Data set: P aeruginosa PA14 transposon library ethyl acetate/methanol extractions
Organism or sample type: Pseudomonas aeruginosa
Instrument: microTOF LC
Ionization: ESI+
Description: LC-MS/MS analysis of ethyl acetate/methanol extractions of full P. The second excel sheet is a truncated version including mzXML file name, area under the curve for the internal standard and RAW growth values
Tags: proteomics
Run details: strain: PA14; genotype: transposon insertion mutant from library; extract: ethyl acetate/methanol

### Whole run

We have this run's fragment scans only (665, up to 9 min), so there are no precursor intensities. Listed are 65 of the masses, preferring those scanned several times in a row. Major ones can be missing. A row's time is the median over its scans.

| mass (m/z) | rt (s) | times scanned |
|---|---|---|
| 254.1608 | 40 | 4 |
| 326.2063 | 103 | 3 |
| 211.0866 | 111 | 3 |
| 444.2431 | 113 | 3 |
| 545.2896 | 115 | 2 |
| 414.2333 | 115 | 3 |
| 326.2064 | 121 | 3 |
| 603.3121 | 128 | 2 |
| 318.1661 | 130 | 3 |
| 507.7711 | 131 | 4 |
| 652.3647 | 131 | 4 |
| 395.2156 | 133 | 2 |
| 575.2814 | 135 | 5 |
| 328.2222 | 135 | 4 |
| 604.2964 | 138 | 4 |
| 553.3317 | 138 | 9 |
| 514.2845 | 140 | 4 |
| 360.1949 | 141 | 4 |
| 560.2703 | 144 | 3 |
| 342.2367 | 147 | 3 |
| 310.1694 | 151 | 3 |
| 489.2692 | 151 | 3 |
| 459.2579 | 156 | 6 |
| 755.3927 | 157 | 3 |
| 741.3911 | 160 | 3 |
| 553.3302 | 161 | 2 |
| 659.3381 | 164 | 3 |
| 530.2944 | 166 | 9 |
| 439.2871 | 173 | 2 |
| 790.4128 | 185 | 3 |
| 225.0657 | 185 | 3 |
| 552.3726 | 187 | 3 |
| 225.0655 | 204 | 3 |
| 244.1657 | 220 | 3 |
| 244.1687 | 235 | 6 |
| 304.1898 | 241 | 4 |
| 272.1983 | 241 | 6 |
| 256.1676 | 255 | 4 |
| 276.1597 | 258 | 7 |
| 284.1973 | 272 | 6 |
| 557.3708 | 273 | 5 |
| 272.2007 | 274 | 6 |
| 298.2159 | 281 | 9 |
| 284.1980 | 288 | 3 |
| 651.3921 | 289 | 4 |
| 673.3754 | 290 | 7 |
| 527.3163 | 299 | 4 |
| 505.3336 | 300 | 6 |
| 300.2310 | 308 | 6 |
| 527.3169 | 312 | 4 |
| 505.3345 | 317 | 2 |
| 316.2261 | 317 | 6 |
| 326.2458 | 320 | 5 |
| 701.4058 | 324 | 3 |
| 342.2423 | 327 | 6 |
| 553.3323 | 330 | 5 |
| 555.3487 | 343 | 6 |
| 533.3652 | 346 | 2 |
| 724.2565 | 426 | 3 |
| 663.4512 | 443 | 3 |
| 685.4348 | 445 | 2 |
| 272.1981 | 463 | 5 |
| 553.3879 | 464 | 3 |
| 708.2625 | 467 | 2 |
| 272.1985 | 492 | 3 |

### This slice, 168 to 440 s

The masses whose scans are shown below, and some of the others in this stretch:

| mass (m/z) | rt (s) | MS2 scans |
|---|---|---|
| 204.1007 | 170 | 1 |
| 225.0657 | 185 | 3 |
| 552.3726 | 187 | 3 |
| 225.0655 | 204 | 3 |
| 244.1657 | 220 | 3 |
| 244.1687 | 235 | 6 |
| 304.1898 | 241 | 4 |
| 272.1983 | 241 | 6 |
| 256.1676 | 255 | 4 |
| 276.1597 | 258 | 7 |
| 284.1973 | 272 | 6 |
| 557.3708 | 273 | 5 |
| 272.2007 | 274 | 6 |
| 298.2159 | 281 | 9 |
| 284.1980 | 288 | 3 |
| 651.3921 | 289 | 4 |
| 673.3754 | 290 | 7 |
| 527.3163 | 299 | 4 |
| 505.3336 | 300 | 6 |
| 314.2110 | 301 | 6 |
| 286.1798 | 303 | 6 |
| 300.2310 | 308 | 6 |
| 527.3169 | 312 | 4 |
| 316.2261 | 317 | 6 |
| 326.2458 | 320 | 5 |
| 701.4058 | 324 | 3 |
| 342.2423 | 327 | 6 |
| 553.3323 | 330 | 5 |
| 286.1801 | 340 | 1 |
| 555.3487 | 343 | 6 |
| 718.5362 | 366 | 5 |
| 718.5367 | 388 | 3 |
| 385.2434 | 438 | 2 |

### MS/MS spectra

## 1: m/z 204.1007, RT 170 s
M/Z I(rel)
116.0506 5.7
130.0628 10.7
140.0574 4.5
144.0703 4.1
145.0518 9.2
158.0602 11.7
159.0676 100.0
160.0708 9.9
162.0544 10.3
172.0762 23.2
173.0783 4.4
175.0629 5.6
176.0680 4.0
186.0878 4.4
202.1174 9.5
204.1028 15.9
Likely formula C12H13NO2 ([M+H]+, ion C12H14NO2+). Confidence 0.91. Likely class: Quinolines and derivatives.
Structure candidates for C12H13NO2 [M+H]+, most likely first: 1-hydroxy-2-propylquinolin-4-one, CCCc1cc(=O)c2ccccc2n1O, p=11%; none of these, p=89%
Assigned peaks: 116.0506 C8H6N+ (loss of C4H8O2); 158.0602 C10H8NO+ (loss of C2H6O); 162.0544 C9H8NO2+ (loss of C3H6); 172.0762 C11H10NO+ (loss of CH4O); 204.1028 C12H14NO2+ (precursor)

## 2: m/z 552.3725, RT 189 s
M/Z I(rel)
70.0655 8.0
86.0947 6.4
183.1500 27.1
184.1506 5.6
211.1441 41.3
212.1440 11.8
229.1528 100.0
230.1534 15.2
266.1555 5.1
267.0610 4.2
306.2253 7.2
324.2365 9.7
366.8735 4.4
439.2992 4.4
Likely formula C28H49N5O6 ([M+H]+, ion C28H50N5O6+). Confidence 0.92.
Structure candidates for C28H49N5O6 [M+H]+, most likely first: CC(C)CC(N)C(=O)N1CCCC1C(=O)NC(CC(C)C)C(=O)N1CCCC1C(=O)NC(CC(C)C)C(=O)O, p=17%; CCC(C)C(N)C(=O)N1CCCC1C(=O)NC(C(=O)N1CCCC1C(=O)NC(C(=O)O)C(C)CC)C(C)CC (in silico), p=16%; none of these, p=67%
Assigned peaks: 70.0655 C4H8N+; 86.0947 C5H12N+; 183.1500 C10H19N2O+; 211.1441 C11H19N2O2+; 212.1440 C15H18N+; 229.1528 C11H21N2O3+; 266.1555 C18H20NO+; 267.0610 C11H11N2O6+; 439.2992 C27H39N2O3+

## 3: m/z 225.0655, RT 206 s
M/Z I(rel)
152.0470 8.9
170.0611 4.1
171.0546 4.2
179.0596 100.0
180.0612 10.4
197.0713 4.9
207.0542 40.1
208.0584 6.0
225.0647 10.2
C13H8N2O2, seen as [M+H]+; assigned to phenazine-1-carboxylic acid, O=C(O)c1cccc2nc3ccccc3nc12. Confidence 0.96.
Structure candidates for C13H8N2O2 [M+H]+, most likely first: phenazine-1-carboxylic acid, O=C(O)c1cccc2nc3ccccc3nc12, p=96%; none of these, p=4%
Assigned peaks: 170.0611 C11H8NO+ (loss of C2HNO); 171.0546 C10H7N2O+ (loss of C3H2O); 179.0596 C12H7N2+ (loss of CH2O2); 197.0713 C12H9N2O+ (loss of CO); 207.0542 C13H7N2O+ (loss of H2O); 225.0647 C13H9N2O2+ (precursor)

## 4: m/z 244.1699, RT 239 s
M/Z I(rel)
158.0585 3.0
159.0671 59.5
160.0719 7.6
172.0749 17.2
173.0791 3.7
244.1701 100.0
C16H21NO, seen as [M+H]+; assigned to HHQ, CCCCCCCc1cc(=O)c2ccccc2[nH]1. Confidence 0.99. Likely class: Quinolines and derivatives.
Structure candidates for C16H21NO [M+H]+, most likely first: HHQ, CCCCCCCc1cc(=O)c2ccccc2[nH]1, p=99%; none of these, p=1%
Assigned peaks: 158.0585 C10H8NO+ (piece *Cc1cc(=O)c2ccccc2[nH]1); 172.0749 C11H10NO+ (piece *CCc1cc(=O)c2ccccc2[nH]1); 244.1701 C16H22NO+ (precursor)

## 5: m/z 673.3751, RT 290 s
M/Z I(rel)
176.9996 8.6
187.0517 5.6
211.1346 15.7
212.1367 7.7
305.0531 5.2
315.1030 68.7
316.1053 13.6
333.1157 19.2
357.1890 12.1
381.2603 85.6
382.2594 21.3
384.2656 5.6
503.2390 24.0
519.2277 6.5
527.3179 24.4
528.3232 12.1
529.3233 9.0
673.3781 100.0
[M+Na]+ of C32H58O13; a weak lead is Rha-Rha-C10-C10, CCCCCCCC(CC(=O)O)OC(=O)CC(CCCCCCC)OC1OC(C)C(O)C(O)C1OC1OC(C)C(O)C(O)C1O or something close to it. Confidence 0.65.
Assigned peaks: 211.1346 C12H19O3+; 305.0531 C11H13O10+; 527.3179 C26H48NaO9+ (loss of C6H10O4); 529.3233 C24H49O12+ (loss of C8H9NaO); 673.3781 C32H58NaO13+ (precursor)

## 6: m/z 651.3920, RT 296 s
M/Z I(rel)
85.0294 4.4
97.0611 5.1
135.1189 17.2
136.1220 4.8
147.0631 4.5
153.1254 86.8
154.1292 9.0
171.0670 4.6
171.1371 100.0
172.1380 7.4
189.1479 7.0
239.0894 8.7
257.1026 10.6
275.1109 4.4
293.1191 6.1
Comes out with scan 5, and the two masses fit one molecule, C32H58O13, as [M+Na]+ there and [M+H]+ here. That would make the ion C32H59O13+.
Assigned peaks: 85.0294 C4H5O2+; 171.0670 C8H11O4+; 171.1371 C10H19O2+; 189.1479 C10H21O3+; 239.0894 C12H15O5+; 257.1026 C12H17O6+; 275.1109 C12H19O7+; 293.1191 C19H17O3+

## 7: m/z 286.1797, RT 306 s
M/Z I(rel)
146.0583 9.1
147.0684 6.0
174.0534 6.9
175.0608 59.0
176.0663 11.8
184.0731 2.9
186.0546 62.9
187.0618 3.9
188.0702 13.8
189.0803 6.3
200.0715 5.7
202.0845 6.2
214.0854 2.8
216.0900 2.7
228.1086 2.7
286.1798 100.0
Likely formula C18H23NO2 ([M+H]+, ion C18H24NO2+). Confidence 0.94.
Assigned peaks: 146.0583 C9H8NO+ (loss of C9H16O); 174.0534 C10H8NO2+ (loss of C8H16); 186.0546 C11H8NO2+ (loss of C7H16); 188.0702 C11H10NO2+ (loss of C7H14); 200.0715 C12H10NO2+ (loss of C6H14); 202.0845 C12H12NO2+ (loss of C6H12); 214.0854 C13H12NO2+ (loss of C5H12); 286.1798 C18H24NO2+ (precursor)

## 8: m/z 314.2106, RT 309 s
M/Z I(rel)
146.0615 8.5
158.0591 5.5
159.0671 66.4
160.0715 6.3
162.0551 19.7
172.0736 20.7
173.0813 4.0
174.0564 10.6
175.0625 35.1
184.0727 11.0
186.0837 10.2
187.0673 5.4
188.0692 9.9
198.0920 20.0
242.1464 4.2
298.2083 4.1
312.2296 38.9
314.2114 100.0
Likely formula C20H27NO2 ([M+H]+, ion C20H28NO2+). Confidence 0.93.
Assigned peaks: 146.0615 C9H8NO+ (loss of C11H20O); 158.0591 C10H8NO+ (loss of C10H20O); 162.0551 C9H8NO2+ (loss of C11H20); 174.0564 C10H8NO2+ (loss of C10H20); 188.0692 C11H10NO2+ (loss of C9H18); 198.0920 C13H12NO+ (loss of C7H16O); 314.2114 C20H28NO2+ (precursor)

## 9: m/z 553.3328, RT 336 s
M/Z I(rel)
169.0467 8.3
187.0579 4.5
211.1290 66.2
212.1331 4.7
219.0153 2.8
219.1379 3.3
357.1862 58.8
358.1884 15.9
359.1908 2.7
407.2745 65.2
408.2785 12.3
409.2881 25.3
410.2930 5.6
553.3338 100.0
Likely formula C28H50O9 ([M+Na]+, ion C28H50NaO9+). Confidence 0.96.
Structure candidates for C28H50O9 [M+Na]+, most likely first: CCCCCCC=CCC(CC(=O)OC(CCCCCCC)CC(=O)O)OC1OC(C)C(O)C(O)C1O, p=12%; CCCCCCCC=CC(CC(=O)O)OC(=O)CC(CCCCCCC)OC1OC(C)C(O)C(O)C1O (in silico), p=11%; none of these, p=77%
Assigned peaks: 169.0467 C6H10NaO4+; 211.1290 C10H20NaO3+; 219.0153 C7H7O8+; 357.1862 C16H30NaO7+ (loss of C12H20O2); 407.2745 C22H40NaO5+ (loss of C6H10O4); 409.2881 C22H42NaO5+ (loss of C6H8O4); 553.3338 C28H50NaO9+ (precursor)

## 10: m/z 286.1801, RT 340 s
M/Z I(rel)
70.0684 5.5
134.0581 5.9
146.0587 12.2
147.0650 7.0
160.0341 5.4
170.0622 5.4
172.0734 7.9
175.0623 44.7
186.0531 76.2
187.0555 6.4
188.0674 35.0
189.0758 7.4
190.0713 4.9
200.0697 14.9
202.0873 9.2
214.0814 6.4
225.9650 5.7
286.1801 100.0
Likely formula C18H23NO2 ([M+H]+, ion C18H24NO2+). Confidence 0.92.
Structure candidates for C18H23NO2 [M+H]+, most likely first: 1-hydroxy-2-(non-1-en-1-yl)quinolin-4-one, CCCCCCCC=Cc1cc(=O)c2ccccc2n1O, p=31%; CCCCCCCC=Cc1[nH]c2ccccc2c(=O)c1O (in silico), p=12%; none of these, p=57%
Assigned peaks: 134.0581 C8H8NO+ (loss of C10H16O); 146.0587 C9H8NO+ (loss of C9H16O); 186.0531 C11H8NO2+ (loss of C7H16); 200.0697 C12H10NO2+ (loss of C6H14); 202.0873 C12H12NO2+ (loss of C6H12); 286.1801 C18H24NO2+ (precursor)

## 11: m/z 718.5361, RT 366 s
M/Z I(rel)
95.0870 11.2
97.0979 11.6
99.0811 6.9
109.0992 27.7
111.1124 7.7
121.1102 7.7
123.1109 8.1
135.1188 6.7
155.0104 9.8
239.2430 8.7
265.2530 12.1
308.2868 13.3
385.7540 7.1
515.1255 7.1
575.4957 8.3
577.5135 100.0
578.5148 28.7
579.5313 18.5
Composition C39H77NO8P+; not identified further. Confidence 0.99.
Assigned peaks: 95.0870 C7H11+; 99.0811 C6H11O+; 155.0104 C3H8O5P+; 265.2530 C18H33O+

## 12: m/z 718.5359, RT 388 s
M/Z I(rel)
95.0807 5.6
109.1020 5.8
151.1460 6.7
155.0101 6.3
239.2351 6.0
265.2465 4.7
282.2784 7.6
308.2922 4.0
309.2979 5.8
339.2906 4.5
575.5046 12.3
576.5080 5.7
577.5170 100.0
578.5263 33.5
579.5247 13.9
Likely formula C39H76NO8P ([M+H]+, ion C39H77NO8P+). Confidence 0.94.
Assigned peaks: 109.1020 C8H13+; 155.0101 C3H8O5P+; 239.2351 C16H31O+; 282.2784 C18H36NO+; 308.2922 C20H38NO+; 339.2906 C21H39O3+; 575.5046 C37H67O4+; 577.5170 C37H69O4+ (loss of C2H8NO4P); 578.5263 C33H73NO4P+ (loss of C6H4O4)

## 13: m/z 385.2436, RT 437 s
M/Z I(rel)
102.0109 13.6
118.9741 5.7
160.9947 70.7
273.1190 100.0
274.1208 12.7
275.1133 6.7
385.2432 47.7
Likely formula C19H36N4S2 ([M+H]+, ion C19H37N4S2+). Confidence 0.98.
Structure candidates for C19H36N4S2 [M+H]+, most likely first: 4,6-bis(octylsulfanyl)-1,3,5-triazin-2-amine, CCCCCCCCSc1nc(N)nc(SCCCCCCCC)n1, p=37%; 6-(dioctylamino)-1H-1,3,5-triazine-2,4-dithione, CCCCCCCCN(CCCCCCCC)c1nc(=S)[nH]c(=S)[nH]1, p=11%; 6-[bis(2-ethylhexyl)amino]-1H-1,3,5-triazine-2,4-dithione, CCCCC(CC)CN(CC(CC)CCCC)c1nc(=S)[nH]c(=S)[nH]1, p=8%; CCCCC(CC)CSc1nc(N)nc(SCC(CC)CCCC)n1 (in silico), p=6%; none of these, p=38%
Assigned peaks: 118.9741 C2H3N2S2+; 273.1190 C11H21N4S2+ (loss of C8H16); 385.2432 C19H37N4S2+ (precursor)

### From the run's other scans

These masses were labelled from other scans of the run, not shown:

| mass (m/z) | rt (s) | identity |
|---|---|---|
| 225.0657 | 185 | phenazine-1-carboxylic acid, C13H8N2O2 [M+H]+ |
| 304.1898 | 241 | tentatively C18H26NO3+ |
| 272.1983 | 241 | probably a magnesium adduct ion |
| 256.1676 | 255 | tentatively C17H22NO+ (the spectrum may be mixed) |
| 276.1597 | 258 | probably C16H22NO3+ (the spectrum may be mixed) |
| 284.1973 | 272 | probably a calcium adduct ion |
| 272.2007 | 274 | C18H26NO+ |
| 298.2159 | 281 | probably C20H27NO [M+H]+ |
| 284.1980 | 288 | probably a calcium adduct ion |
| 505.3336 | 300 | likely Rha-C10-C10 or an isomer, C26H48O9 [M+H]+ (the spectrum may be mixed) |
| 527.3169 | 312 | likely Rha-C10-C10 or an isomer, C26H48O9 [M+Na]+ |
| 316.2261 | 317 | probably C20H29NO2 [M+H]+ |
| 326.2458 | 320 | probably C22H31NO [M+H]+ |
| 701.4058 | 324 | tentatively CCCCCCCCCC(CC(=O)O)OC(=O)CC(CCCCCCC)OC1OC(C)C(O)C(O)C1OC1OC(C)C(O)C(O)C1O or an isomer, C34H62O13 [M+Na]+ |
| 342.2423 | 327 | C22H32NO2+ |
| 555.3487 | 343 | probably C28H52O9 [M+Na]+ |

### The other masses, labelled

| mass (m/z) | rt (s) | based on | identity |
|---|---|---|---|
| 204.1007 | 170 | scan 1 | probably C12H13NO2 [M+H]+ |
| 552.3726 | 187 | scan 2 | probably C28H49N5O6 [M+H]+ |
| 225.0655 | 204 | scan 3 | phenazine-1-carboxylic acid, C13H8N2O2 [M+H]+ |
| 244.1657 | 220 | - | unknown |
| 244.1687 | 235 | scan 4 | HHQ, C16H21NO [M+H]+ |
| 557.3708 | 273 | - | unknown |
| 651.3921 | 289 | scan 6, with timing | probably [M+H]+ of the molecule that gives 673.3754 (tentatively Rha-Rha-C10-C10 or an isomer) |
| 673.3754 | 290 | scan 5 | tentatively Rha-Rha-C10-C10 or an isomer, C32H58O13 [M+Na]+ |
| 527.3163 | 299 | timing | probably [M+Na]+ of the molecule that gives 505.3336 (likely Rha-C10-C10 or an isomer) |
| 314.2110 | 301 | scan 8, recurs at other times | probably C20H27NO2 [M+H]+ (perhaps background, or a peak's tail) |
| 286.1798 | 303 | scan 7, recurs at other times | probably C18H23NO2 [M+H]+ (perhaps background, or a peak's tail) |
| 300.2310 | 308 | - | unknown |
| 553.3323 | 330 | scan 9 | probably C28H50O9 [M+Na]+ |
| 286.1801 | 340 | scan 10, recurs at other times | probably C18H23NO2 [M+H]+ (perhaps background, or a peak's tail) |
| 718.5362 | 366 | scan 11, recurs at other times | C39H77NO8P+ (perhaps background, or a peak's tail) |
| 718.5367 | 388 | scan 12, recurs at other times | probably C39H76NO8P [M+H]+ (perhaps background, or a peak's tail) |
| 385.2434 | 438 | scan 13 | probably C19H36N4S2 [M+H]+ |

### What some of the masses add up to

- At 290 s, 2 masses probably come from one molecule, tentatively Rha-Rha-C10-C10 or an isomer (C32H58O13): 673.3754 [M+Na]+ and 651.3921 [M+H]+.
- At 300 s, 2 masses probably come from one molecule, likely Rha-C10-C10 or an isomer (C26H48O9): 505.3336 [M+H]+ and 527.3163 [M+Na]+.